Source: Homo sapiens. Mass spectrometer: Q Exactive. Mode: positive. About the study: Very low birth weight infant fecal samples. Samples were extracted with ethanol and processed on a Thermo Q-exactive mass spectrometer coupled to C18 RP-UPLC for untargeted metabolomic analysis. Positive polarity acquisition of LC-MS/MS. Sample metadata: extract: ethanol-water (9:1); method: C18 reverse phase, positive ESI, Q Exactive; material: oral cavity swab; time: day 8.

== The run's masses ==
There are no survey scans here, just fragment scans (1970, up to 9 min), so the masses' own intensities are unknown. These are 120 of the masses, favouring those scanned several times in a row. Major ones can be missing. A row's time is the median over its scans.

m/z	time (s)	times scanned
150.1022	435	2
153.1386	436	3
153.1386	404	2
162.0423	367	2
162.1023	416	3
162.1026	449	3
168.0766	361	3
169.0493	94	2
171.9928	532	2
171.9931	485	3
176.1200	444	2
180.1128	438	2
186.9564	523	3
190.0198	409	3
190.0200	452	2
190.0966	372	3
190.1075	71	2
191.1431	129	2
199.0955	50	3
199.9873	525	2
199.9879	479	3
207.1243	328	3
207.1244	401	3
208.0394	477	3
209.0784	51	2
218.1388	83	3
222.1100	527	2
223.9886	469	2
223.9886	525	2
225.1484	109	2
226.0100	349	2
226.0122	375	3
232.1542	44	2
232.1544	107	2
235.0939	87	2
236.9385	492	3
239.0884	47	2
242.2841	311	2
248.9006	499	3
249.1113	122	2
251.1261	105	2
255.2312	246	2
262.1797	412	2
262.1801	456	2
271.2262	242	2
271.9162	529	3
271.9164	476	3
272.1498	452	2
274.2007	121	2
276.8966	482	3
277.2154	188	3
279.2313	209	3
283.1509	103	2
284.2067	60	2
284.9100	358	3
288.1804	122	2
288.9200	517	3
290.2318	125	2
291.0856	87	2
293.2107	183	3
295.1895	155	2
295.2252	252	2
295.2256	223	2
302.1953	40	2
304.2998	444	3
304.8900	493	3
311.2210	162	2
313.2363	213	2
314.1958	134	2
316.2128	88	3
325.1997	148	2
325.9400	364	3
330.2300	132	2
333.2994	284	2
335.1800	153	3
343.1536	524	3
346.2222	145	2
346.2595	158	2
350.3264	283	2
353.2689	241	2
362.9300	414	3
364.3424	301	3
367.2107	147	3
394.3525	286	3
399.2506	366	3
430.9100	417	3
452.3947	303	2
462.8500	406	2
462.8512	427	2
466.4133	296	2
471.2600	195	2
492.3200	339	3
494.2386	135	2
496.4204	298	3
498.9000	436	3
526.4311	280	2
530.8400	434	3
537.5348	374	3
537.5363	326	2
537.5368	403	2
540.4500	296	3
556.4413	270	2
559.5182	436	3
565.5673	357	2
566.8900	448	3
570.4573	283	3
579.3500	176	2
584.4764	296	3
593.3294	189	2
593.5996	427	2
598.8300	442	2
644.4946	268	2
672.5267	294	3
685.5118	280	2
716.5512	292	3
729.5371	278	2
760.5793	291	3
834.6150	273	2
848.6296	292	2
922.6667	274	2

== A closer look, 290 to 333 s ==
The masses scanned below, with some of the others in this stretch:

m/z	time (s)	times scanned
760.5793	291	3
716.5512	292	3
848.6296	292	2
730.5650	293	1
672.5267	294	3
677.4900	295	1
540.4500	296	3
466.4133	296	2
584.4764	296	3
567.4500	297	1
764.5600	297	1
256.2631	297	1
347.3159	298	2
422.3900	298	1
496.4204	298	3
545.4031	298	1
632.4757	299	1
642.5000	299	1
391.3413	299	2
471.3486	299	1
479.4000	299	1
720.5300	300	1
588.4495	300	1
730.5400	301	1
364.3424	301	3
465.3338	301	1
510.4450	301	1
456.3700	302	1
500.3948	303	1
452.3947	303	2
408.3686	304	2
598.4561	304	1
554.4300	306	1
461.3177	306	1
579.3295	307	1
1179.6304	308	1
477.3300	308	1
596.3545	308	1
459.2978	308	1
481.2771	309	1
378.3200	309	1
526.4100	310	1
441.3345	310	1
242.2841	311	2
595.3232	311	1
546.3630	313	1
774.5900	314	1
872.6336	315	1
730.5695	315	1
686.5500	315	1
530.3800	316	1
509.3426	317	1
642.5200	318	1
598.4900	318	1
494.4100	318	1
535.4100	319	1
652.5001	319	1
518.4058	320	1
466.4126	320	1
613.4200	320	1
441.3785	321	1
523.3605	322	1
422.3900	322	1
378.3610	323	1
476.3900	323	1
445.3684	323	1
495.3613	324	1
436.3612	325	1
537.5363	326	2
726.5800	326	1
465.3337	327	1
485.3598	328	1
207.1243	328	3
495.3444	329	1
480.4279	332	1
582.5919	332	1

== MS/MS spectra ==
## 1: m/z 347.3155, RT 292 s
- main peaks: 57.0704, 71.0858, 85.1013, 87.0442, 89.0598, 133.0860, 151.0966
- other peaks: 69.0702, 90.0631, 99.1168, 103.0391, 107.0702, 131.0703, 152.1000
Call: [M+H]+ of C20H42O4; probably 2-[2-(2-tetradecoxyethoxy)ethoxy]ethanol, CCCCCCCCCCCCCCOCCOCCOCCO or a near isomer. Confidence 0.70. Class: Organooxygen compounds.
Assigned peaks: 151.0966 C6H15O4+ (loss of C14H28); 131.0703 C6H11O3+; 107.0702 C4H11O3+; 103.0391 C4H7O3+; 99.1168 C7H15+; 87.0442 C4H7O2+; 85.1013 C6H13+; 71.0858 C5H11+; 69.0702 C5H9+; 57.0704 C4H9+

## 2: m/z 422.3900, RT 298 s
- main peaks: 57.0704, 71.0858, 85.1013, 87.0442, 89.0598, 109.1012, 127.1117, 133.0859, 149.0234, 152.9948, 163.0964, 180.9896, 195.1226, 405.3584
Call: Fragments with one fitting formula: 109.1012 C8H13+, 89.0598 C4H9O2+, 87.0442 C4H7O2+, 85.1013 C6H13+, 71.0858 C5H11+, 57.0704 C4H9+. Commonly read as 89.0598 (polyethylene glycol unit), though other structures fit. Formula: undetermined. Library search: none.

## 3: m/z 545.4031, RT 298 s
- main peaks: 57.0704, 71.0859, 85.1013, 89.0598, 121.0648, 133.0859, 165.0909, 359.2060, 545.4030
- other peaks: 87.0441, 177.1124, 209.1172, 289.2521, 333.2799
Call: Candidate ion formulas, none certain: C30H57O8+ 0.79. The first would be C30H56O8 as [M+H]+. Assuming C30H57O8+: assigned ions: 359.2060 C18H31O7+, 289.2521 C20H33O+, 209.1172 C12H17O3+, 165.0909 C10H13O2+, 121.0648 C8H9O+, 87.0441 C4H7O2+, 85.1013 C6H13+, 71.0859 C5H11+, 57.0704 C4H9+. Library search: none.

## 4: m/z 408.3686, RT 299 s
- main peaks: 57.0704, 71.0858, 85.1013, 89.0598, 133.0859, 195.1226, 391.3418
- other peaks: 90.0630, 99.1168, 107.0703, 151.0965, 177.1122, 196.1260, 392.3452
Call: [M+NH4]+ of C22H46O5; a weak lead is 2-[2-[2-(2-tetradecoxyethoxy)ethoxy]ethoxy]ethanol, CCCCCCCCCCCCCCOCCOCCOCCOCCO or something close to it. Confidence 0.69.
Assigned peaks: 391.3418 C22H47O5+ (loss of NH3); 195.1226 C8H19O5+; 151.0965 C6H15O4+; 107.0703 C4H11O3+; 85.1013 C6H13+; 71.0858 C5H11+; 57.0704 C4H9+

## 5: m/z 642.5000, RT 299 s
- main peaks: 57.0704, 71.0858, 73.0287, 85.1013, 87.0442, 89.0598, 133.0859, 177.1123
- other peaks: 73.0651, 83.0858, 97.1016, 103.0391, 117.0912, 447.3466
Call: Fragments with one fitting formula: 103.0391 C4H7O3+, 97.1016 C7H13+, 89.0598 C4H9O2+, 87.0442 C4H7O2+, 85.1013 C6H13+, 83.0858 C6H11+, 73.0287 C3H5O2+, 71.0858 C5H11+, 57.0704 C4H9+. Commonly read as 89.0598 (polyethylene glycol unit), though other structures fit. Formula: undetermined. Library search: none.

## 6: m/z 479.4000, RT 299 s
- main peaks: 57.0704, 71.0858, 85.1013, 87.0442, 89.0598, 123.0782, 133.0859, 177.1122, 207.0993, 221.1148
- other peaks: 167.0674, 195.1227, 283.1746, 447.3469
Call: Fragments with one fitting formula: 89.0598 C4H9O2+, 87.0442 C4H7O2+, 85.1013 C6H13+, 71.0858 C5H11+, 57.0704 C4H9+. Commonly read as 89.0598 (polyethylene glycol unit), though other structures fit. Formula: undetermined. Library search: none.

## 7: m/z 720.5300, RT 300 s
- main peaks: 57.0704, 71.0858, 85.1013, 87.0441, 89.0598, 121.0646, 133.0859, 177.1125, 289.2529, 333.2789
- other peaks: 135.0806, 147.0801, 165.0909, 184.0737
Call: Tentative composition C38H74NO11+. Confidence 0.55.
Structure candidates for C38H70O11 [M+NH4]+, most likely first: CCCCCCCCCCCCc1ccc(OCCOCCOCCOCCOCCOCCOCCOCCOCCOCCO)cc1 (in silico), p=22%; something else, p=78%
Assigned peaks: 333.2789 C22H37O2+; 289.2529 C20H33O+; 165.0909 C10H13O2+; 147.0801 C10H11O+; 135.0806 C9H11O+; 121.0646 C8H9O+; 87.0441 C4H7O2+; 85.1013 C6H13+; 71.0858 C5H11+; 57.0704 C4H9+

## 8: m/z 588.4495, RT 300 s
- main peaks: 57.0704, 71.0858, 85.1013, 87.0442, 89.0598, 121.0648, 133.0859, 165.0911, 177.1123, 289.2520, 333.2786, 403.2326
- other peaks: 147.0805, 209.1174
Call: [M+NH4]+ of C32H58O8; a weak lead is CCCCCCCCCCCCc1ccc(OCCOCCOCCOCCOCCOCCOCCO)cc1 or something close to it. Confidence 0.52.
Structure candidates for C32H58O8 [M+NH4]+, most likely first: CCCCCCCCCCCCc1ccc(OCCOCCOCCOCCOCCOCCOCCO)cc1, p=9%; CCCCCCCCCCC(C)c1ccc(OCCOCCOCCOCCOCCOCCOCCO)cc1 (in silico), p=3%; something else, p=88%
Assigned peaks: 403.2326 C20H35O8+ (loss of C12H27N); 289.2520 C20H33O+; 209.1174 C12H17O3+; 165.0911 C10H13O2+; 147.0805 C10H11O+; 121.0648 C8H9O+; 87.0442 C4H7O2+; 85.1013 C6H13+; 71.0858 C5H11+; 57.0704 C4H9+

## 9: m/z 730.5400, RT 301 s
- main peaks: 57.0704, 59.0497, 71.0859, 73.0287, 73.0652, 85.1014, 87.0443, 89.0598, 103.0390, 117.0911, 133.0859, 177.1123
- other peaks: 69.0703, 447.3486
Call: Tentative composition C40H77NO8P+. This scan alone may not settle the call. Confidence 0.51.
Assigned peaks: 447.3486 C28H47O4+; 117.0911 C6H13O2+; 103.0390 C4H7O3+; 87.0443 C4H7O2+; 85.1014 C6H13+; 73.0652 C4H9O+; 73.0287 C3H5O2+; 71.0859 C5H11+; 69.0703 C5H9+; 59.0497 C3H7O+; 57.0704 C4H9+

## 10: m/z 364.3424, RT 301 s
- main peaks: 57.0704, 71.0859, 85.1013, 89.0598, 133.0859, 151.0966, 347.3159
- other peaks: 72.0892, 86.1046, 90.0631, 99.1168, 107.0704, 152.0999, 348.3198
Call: Comes out with scan 1, and the two masses fit one molecule, C20H42O4, as [M+H]+ there and [M+NH4]+ here. [M+NH4]+ of C20H42O4; probably 2-[2-(2-tetradecoxyethoxy)ethoxy]ethanol, CCCCCCCCCCCCCCOCCOCCOCCO or a near isomer. Confidence 0.70. Class: Organooxygen compounds.
Assigned peaks: 347.3159 C20H43O4+ (loss of NH3); 151.0966 C6H15O4+; 107.0704 C4H11O3+; 85.1013 C6H13+; 71.0859 C5H11+; 57.0704 C4H9+

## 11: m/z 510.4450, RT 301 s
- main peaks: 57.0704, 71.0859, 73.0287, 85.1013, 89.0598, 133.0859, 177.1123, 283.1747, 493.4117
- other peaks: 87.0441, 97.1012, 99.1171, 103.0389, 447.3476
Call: Fragments with one fitting formula: 103.0389 C4H7O3+, 99.1171 C7H15+, 89.0598 C4H9O2+, 87.0441 C4H7O2+, 85.1013 C6H13+, 73.0287 C3H5O2+, 71.0859 C5H11+, 57.0704 C4H9+. Commonly read as 89.0598 (polyethylene glycol unit), though other structures fit. Formula: undetermined. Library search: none.

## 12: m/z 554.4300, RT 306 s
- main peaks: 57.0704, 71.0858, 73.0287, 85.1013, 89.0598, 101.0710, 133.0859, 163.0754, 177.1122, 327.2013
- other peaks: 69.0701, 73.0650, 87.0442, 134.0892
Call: Tentative composition C28H60NO9+. This scan alone may not settle the call. Confidence 0.62.
Structure candidates for C28H56O9 [M+NH4]+, most likely first: CCCCCCCCCCCCCC(=O)OCCOCCOCCOCCOCCOCCOCCO, p=14%; something else, p=86%
Assigned peaks: 327.2013 C14H31O8+; 177.1122 C8H17O4+; 163.0754 C10H11O2+; 133.0859 C6H13O3+; 89.0598 C4H9O2+; 87.0442 C4H7O2+; 85.1013 C6H13+; 73.0650 C4H9O+; 73.0287 C3H5O2+; 71.0858 C5H11+; 69.0701 C5H9+; 57.0704 C4H9+

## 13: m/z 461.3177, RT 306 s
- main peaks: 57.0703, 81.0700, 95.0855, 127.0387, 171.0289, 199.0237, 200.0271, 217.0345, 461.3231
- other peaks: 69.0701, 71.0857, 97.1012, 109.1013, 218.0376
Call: Fragments with one fitting formula: 109.1013 C8H13+, 97.1012 C7H13+, 95.0855 C7H11+, 81.0700 C6H9+, 71.0857 C5H11+, 69.0701 C5H9+, 57.0703 C4H9+. Formula: undetermined. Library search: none.

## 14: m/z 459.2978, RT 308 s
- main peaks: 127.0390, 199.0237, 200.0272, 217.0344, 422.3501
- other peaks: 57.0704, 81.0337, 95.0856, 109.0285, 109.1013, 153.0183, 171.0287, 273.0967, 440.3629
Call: Likely formula C24H42O8 ([M+H]+, ion C24H43O8+). This scan alone may not settle the call. Confidence 0.72.
Structure candidates for C24H42O8 [M+H]+, most likely first: tetrabutyl butane-1,2,3,4-tetracarboxylate, CCCCOC(=O)CC(C(=O)OCCCC)C(CC(=O)OCCCC)C(=O)OCCCC, p=27%; tetrakis(2-methylpropyl) butane-1,2,3,4-tetracarboxylate, CC(C)COC(=O)CC(C(=O)OCC(C)C)C(CC(=O)OCC(C)C)C(=O)OCC(C)C, p=9%; tetrabutan-2-yl butane-1,2,3,4-tetracarboxylate, CCC(C)OC(=O)CC(C(=O)OC(C)CC)C(CC(=O)OC(C)CC)C(=O)OC(C)CC, p=3%; something else, p=61%
Assigned peaks: 273.0967 C12H17O7+ (loss of C12H26O); 217.0344 C8H9O7+; 199.0237 C8H7O6+; 171.0287 C7H7O5+; 153.0183 C7H5O4+; 127.0390 C6H7O3+; 109.1013 C8H13+; 109.0285 C6H5O2+; 95.0856 C7H11+; 81.0337 C5H5O+; 57.0704 C4H9+

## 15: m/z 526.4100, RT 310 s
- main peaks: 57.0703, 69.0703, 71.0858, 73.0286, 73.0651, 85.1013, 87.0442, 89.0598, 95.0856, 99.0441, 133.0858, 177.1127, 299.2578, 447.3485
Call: Likely formula C30H52O6 ([M+NH4]+, ion C30H56NO6+). Confidence 0.87.
Assigned peaks: 447.3485 C28H47O4+; 299.2578 C18H35O3+; 99.0441 C5H7O2+; 95.0856 C7H11+; 87.0442 C4H7O2+; 85.1013 C6H13+; 73.0651 C4H9O+; 73.0286 C3H5O2+; 71.0858 C5H11+; 69.0703 C5H9+; 57.0703 C4H9+

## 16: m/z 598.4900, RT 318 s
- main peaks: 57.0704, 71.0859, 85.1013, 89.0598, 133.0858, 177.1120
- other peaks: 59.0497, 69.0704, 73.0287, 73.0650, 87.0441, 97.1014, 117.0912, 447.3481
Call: [M+NH4]+ of C31H64O9; a weak lead is CCCCCCCCCCCCCCCOCCOCCOCCOCCOCCOCCOCCOCCO or something close to it. Confidence 0.63. Class: Organooxygen compounds.
Assigned peaks: 117.0912 C6H13O2+; 97.1014 C7H13+; 87.0441 C4H7O2+; 85.1013 C6H13+; 73.0650 C4H9O+; 73.0287 C3H5O2+; 71.0859 C5H11+; 69.0704 C5H9+; 59.0497 C3H7O+; 57.0704 C4H9+

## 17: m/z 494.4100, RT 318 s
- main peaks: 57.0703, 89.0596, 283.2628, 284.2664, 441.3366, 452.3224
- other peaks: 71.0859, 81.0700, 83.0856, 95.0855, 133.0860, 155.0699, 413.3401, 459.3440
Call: Fragments with one fitting formula: 95.0855 C7H11+, 89.0596 C4H9O2+, 83.0856 C6H11+, 81.0700 C6H9+, 71.0859 C5H11+, 57.0703 C4H9+. Formula: undetermined. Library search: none.

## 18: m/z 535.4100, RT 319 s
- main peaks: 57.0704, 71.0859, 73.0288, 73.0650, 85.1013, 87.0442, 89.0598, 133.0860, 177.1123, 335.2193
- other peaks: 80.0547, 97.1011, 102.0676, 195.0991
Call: Fragments with one fitting formula: 97.1011 C7H13+, 89.0598 C4H9O2+, 87.0442 C4H7O2+, 85.1013 C6H13+, 73.0288 C3H5O2+, 71.0859 C5H11+, 57.0704 C4H9+. Commonly read as 89.0598 (polyethylene glycol unit), though other structures fit. Formula: undetermined. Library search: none.

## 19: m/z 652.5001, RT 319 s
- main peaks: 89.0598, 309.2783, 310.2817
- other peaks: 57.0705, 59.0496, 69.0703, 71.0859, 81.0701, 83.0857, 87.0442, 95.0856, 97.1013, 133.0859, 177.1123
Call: [M+NH4]+ of C34H66O10; a weak lead is CCCCCCCCC=CCCCCCCCC(=O)OCCOCCOCCOCCOCCOCCOCCOCCO or something close to it. Confidence 0.59.
Assigned peaks: 309.2783 C20H37O2+; 59.0496 C3H7O+

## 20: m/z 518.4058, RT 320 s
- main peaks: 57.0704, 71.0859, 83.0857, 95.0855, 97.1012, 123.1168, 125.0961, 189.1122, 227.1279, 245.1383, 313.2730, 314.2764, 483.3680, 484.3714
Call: Tentative composition C28H56NO7+.
Assigned peaks: 483.3680 C28H51O6+ (loss of H2O + NH3); 313.2730 C19H37O3+; 245.1383 C12H21O5+; 227.1279 C12H19O4+; 189.1122 C9H17O4+; 125.0961 C8H13O+; 123.1168 C9H15+; 97.1012 C7H13+; 95.0855 C7H11+; 83.0857 C6H11+; 71.0859 C5H11+; 57.0704 C4H9+

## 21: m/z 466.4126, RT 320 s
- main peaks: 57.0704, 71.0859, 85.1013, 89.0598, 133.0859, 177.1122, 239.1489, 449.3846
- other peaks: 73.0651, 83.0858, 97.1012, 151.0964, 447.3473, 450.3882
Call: [M+NH4]+ of C25H52O6; a weak lead is CCCCCCCCCCCCCCCOCCOCCOCCOCCOCCO or something close to it. Confidence 0.56.
Assigned peaks: 449.3846 C25H53O6+ (loss of NH3); 239.1489 C10H23O6+; 151.0964 C6H15O4+; 97.1012 C7H13+; 85.1013 C6H13+; 83.0858 C6H11+; 73.0651 C4H9O+; 71.0859 C5H11+; 57.0704 C4H9+

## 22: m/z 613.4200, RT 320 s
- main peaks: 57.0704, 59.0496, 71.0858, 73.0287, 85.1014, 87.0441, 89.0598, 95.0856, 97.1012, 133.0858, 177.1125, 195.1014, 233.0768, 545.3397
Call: Fragments with one fitting formula: 97.1012 C7H13+, 95.0856 C7H11+, 89.0598 C4H9O2+, 87.0441 C4H7O2+, 85.1014 C6H13+, 73.0287 C3H5O2+, 71.0858 C5H11+, 59.0496 C3H7O+, 57.0704 C4H9+. Commonly read as 89.0598 (polyethylene glycol unit), though other structures fit. Formula: undetermined. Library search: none.

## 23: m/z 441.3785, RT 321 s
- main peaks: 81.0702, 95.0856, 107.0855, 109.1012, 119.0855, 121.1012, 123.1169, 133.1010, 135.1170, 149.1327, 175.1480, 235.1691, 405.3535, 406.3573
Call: Fragments with one fitting formula: 149.1327 C11H17+, 135.1170 C10H15+, 133.1010 C10H13+, 123.1169 C9H15+, 121.1012 C9H13+, 119.0855 C9H11+, 109.1012 C8H13+, 107.0855 C8H11+, 95.0856 C7H11+, 81.0702 C6H9+. Formula: undetermined. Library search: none.

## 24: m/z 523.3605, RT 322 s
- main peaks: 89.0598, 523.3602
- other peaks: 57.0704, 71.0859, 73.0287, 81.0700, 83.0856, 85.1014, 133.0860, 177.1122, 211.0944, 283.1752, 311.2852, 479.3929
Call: Tentative composition C28H52NaO7+.
Assigned peaks: 523.3602 C28H52NaO7+ (precursor); 283.1752 C12H27O7+; 211.0944 C9H16NaO4+; 85.1014 C6H13+; 83.0856 C6H11+; 81.0700 C6H9+; 73.0287 C3H5O2+; 71.0859 C5H11+; 57.0704 C4H9+

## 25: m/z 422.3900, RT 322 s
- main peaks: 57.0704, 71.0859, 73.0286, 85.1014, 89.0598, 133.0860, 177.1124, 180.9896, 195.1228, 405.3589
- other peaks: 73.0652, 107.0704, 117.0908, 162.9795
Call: Fragments with one fitting formula: 107.0704 C4H11O3+, 89.0598 C4H9O2+, 85.1014 C6H13+, 73.0652 C4H9O+, 73.0286 C3H5O2+, 71.0859 C5H11+, 57.0704 C4H9+. Commonly read as 89.0598 (polyethylene glycol unit), though other structures fit. Formula: undetermined. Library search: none.

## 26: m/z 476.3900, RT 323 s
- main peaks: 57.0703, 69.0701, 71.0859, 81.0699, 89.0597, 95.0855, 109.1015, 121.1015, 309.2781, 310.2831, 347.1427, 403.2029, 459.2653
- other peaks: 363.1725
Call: Fragments with one fitting formula: 121.1015 C9H13+, 109.1015 C8H13+, 95.0855 C7H11+, 89.0597 C4H9O2+, 81.0699 C6H9+, 71.0859 C5H11+, 69.0701 C5H9+, 57.0703 C4H9+. Commonly read as 89.0597 (polyethylene glycol unit), though other structures fit. Formula: undetermined. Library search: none.

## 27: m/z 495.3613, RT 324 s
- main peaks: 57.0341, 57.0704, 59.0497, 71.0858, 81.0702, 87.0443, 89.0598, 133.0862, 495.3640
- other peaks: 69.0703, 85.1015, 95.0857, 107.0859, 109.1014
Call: Tentative composition C27H52NaO6+. This ion alone may not settle the call. Confidence 0.58.
Assigned peaks: 495.3640 C27H52NaO6+ (precursor); 109.1014 C8H13+; 107.0859 C8H11+; 95.0857 C7H11+; 87.0443 C4H7O2+; 85.1015 C6H13+; 81.0702 C6H9+; 71.0858 C5H11+; 69.0703 C5H9+; 59.0497 C3H7O+; 57.0704 C4H9+; 57.0341 C3H5O+

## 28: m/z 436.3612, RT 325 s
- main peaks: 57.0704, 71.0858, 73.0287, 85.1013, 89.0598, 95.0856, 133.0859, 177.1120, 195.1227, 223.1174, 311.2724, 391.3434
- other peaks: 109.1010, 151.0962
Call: Likely formula C23H46O6 ([M+NH4]+, ion C23H50NO6+). Confidence 0.88.
Structure candidates for C23H46O6 [M+NH4]+, most likely first: CCCCCCCCCCCCCCOCCOCCOCCOCCOC=O (in silico), p=21%; something else, p=79%
Assigned peaks: 391.3434 C22H47O5+ (loss of CH3NO); 223.1174 C9H19O6+; 195.1227 C8H19O5+; 151.0962 C6H15O4+; 109.1010 C8H13+; 95.0856 C7H11+; 85.1013 C6H13+; 73.0287 C3H5O2+; 71.0858 C5H11+; 57.0704 C4H9+

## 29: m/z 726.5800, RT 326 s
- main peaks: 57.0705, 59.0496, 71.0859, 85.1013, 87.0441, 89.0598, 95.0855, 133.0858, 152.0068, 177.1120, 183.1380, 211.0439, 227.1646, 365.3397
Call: Fragments with one fitting formula: 95.0855 C7H11+, 89.0598 C4H9O2+, 87.0441 C4H7O2+, 85.1013 C6H13+, 71.0859 C5H11+, 59.0496 C3H7O+, 57.0705 C4H9+. Commonly read as 89.0598 (polyethylene glycol unit), though other structures fit. Formula: undetermined. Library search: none.

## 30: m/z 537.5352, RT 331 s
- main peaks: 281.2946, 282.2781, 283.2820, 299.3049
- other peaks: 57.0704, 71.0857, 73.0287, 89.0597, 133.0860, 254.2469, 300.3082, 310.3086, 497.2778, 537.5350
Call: [M+H]+ of C34H68N2O2; a weak lead is N-[2-(hexadecanoylamino)ethyl]hexadecanamide, CCCCCCCCCCCCCCCC(=O)NCCNC(=O)CCCCCCCCCCCCCCC or something close to it. Confidence 0.68.
Assigned peaks: 537.5350 C34H69N2O2+ (precursor); 299.3049 C18H39N2O+; 282.2781 C18H36NO+; 281.2946 C18H37N2+

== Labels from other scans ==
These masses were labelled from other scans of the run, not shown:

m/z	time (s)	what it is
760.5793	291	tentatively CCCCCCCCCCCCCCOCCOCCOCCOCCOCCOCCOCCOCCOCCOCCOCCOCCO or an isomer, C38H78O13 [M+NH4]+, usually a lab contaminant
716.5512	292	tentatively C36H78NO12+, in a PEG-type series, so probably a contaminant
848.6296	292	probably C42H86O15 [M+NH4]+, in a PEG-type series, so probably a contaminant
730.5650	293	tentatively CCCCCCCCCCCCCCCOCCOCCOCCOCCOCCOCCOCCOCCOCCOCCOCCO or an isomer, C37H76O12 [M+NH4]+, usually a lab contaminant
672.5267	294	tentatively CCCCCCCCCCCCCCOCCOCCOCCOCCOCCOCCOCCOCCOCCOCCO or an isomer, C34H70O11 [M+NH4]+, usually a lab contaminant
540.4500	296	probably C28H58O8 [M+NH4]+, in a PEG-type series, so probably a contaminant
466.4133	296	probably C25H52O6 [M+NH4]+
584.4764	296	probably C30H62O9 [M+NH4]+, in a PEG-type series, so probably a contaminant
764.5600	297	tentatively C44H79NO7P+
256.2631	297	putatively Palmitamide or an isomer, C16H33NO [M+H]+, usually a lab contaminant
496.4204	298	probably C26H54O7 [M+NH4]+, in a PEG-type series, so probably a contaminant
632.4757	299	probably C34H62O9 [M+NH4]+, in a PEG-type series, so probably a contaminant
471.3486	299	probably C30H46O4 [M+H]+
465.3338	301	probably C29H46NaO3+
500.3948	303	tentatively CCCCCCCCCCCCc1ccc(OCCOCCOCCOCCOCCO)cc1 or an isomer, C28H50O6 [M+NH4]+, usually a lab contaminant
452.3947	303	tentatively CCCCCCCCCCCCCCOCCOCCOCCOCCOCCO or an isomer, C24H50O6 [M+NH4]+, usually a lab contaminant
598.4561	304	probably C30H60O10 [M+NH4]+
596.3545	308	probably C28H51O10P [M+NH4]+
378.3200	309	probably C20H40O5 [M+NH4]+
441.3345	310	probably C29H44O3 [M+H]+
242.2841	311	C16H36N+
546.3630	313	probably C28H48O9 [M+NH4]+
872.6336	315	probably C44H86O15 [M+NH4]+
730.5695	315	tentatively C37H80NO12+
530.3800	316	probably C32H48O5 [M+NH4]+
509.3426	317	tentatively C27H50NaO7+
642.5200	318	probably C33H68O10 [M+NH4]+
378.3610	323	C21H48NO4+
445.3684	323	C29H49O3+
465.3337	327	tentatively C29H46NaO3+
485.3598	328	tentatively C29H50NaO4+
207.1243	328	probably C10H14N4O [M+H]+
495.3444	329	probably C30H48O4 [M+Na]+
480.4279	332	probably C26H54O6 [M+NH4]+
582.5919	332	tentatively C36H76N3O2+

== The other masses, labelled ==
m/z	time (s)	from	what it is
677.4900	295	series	probably a PEG-type polymer or detergent, in a series 44.026 Da apart in neutral mass
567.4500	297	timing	probably [M+H]+ of the molecule that gives 584.4764 (C30H62O9), in a PEG-type series, so probably a contaminant
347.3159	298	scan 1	likely 2-[2-(2-tetradecoxyethoxy)ethoxy]ethanol or an isomer, C20H42O4 [M+H]+, usually a lab contaminant
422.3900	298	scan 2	not assigned
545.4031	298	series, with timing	probably [M+Na]+ of the molecule that gives 540.4500 (C28H58O8), in a PEG-type series, so probably a contaminant
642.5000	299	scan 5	not assigned
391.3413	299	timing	probably [M+H]+ of the molecule that gives 408.3686 (C22H46O5), usually a lab contaminant
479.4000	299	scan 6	not assigned
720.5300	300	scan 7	tentatively C38H74NO11+
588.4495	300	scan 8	tentatively CCCCCCCCCCCCc1ccc(OCCOCCOCCOCCOCCOCCOCCO)cc1 or an isomer, C32H58O8 [M+NH4]+, usually a lab contaminant
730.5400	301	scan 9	tentatively C40H77NO8P+
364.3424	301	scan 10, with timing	probably [M+NH4]+ of the molecule that gives 347.3159 (likely 2-[2-(2-tetradecoxyethoxy)ethoxy]ethanol or an isomer), usually a lab contaminant
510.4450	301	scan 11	not assigned
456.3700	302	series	probably a PEG-type polymer or detergent, in a series 44.026 Da apart in neutral mass
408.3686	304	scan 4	tentatively 2-[2-[2-(2-tetradecoxyethoxy)ethoxy]ethoxy]ethanol or an isomer, C22H46O5 [M+NH4]+, usually a lab contaminant
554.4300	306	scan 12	tentatively C28H60NO9+
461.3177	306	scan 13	not assigned
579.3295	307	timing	probably [M+H]+ of the molecule that gives 596.3545 (C28H51O10P)
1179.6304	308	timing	probably [2M+Na]+ of the molecule that gives 596.3545 (C28H51O10P)
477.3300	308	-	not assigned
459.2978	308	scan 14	probably C24H42O8 [M+H]+
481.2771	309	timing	probably [M+Na]+ of the molecule that gives 459.2978 (C24H42O8)
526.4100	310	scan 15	probably C30H52O6 [M+NH4]+
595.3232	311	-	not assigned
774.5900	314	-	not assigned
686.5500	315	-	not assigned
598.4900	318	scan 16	tentatively CCCCCCCCCCCCCCCOCCOCCOCCOCCOCCOCCOCCOCCO or an isomer, C31H64O9 [M+NH4]+, usually a lab contaminant
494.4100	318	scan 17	not assigned
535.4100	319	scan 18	not assigned
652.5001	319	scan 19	tentatively CCCCCCCCC=CCCCCCCCC(=O)OCCOCCOCCOCCOCCOCCOCCOCCO or an isomer, C34H66O10 [M+NH4]+, usually a lab contaminant
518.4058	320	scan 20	tentatively C28H56NO7+
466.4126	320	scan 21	tentatively CCCCCCCCCCCCCCCOCCOCCOCCOCCOCCO or an isomer, C25H52O6 [M+NH4]+, usually a lab contaminant
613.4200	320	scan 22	not assigned
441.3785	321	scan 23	not assigned
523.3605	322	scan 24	tentatively C28H52NaO7+
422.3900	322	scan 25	not assigned
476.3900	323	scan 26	not assigned
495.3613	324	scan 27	tentatively C27H52NaO6+
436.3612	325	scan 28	probably C23H46O6 [M+NH4]+
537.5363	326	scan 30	tentatively N-[2-(hexadecanoylamino)ethyl]hexadecanamide or an isomer, C34H68N2O2 [M+H]+, usually a lab contaminant
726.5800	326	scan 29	not assigned

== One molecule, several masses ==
- At 296 s, 2 masses probably come from one molecule, C28H58O8, in a PEG-type series, so probably a contaminant: 540.4500 [M+NH4]+ and 545.4031 [M+Na]+.
- At 296 s, 2 masses probably come from one molecule, C30H62O9, in a PEG-type series, so probably a contaminant: 584.4764 [M+NH4]+ and 567.4500 [M+H]+.
- At 298 s, 2 masses probably come from one molecule, likely 2-[2-(2-tetradecoxyethoxy)ethoxy]ethanol or an isomer (C20H42O4), usually a lab contaminant: 347.3159 [M+H]+ and 364.3424 [M+NH4]+.
- At 304 s, 2 masses probably come from one molecule, tentatively 2-[2-[2-(2-tetradecoxyethoxy)ethoxy]ethoxy]ethanol or an isomer (C22H46O5), usually a lab contaminant: 408.3686 [M+NH4]+ and 391.3413 [M+H]+.
- At 308 s, 3 masses probably come from one molecule, C28H51O10P: 596.3545 [M+NH4]+, 579.3295 [M+H]+ and 1179.6304 [2M+Na]+.
- At 308 s, 2 masses probably come from one molecule, C24H42O8: 459.2978 [M+H]+ and 481.2771 [M+Na]+.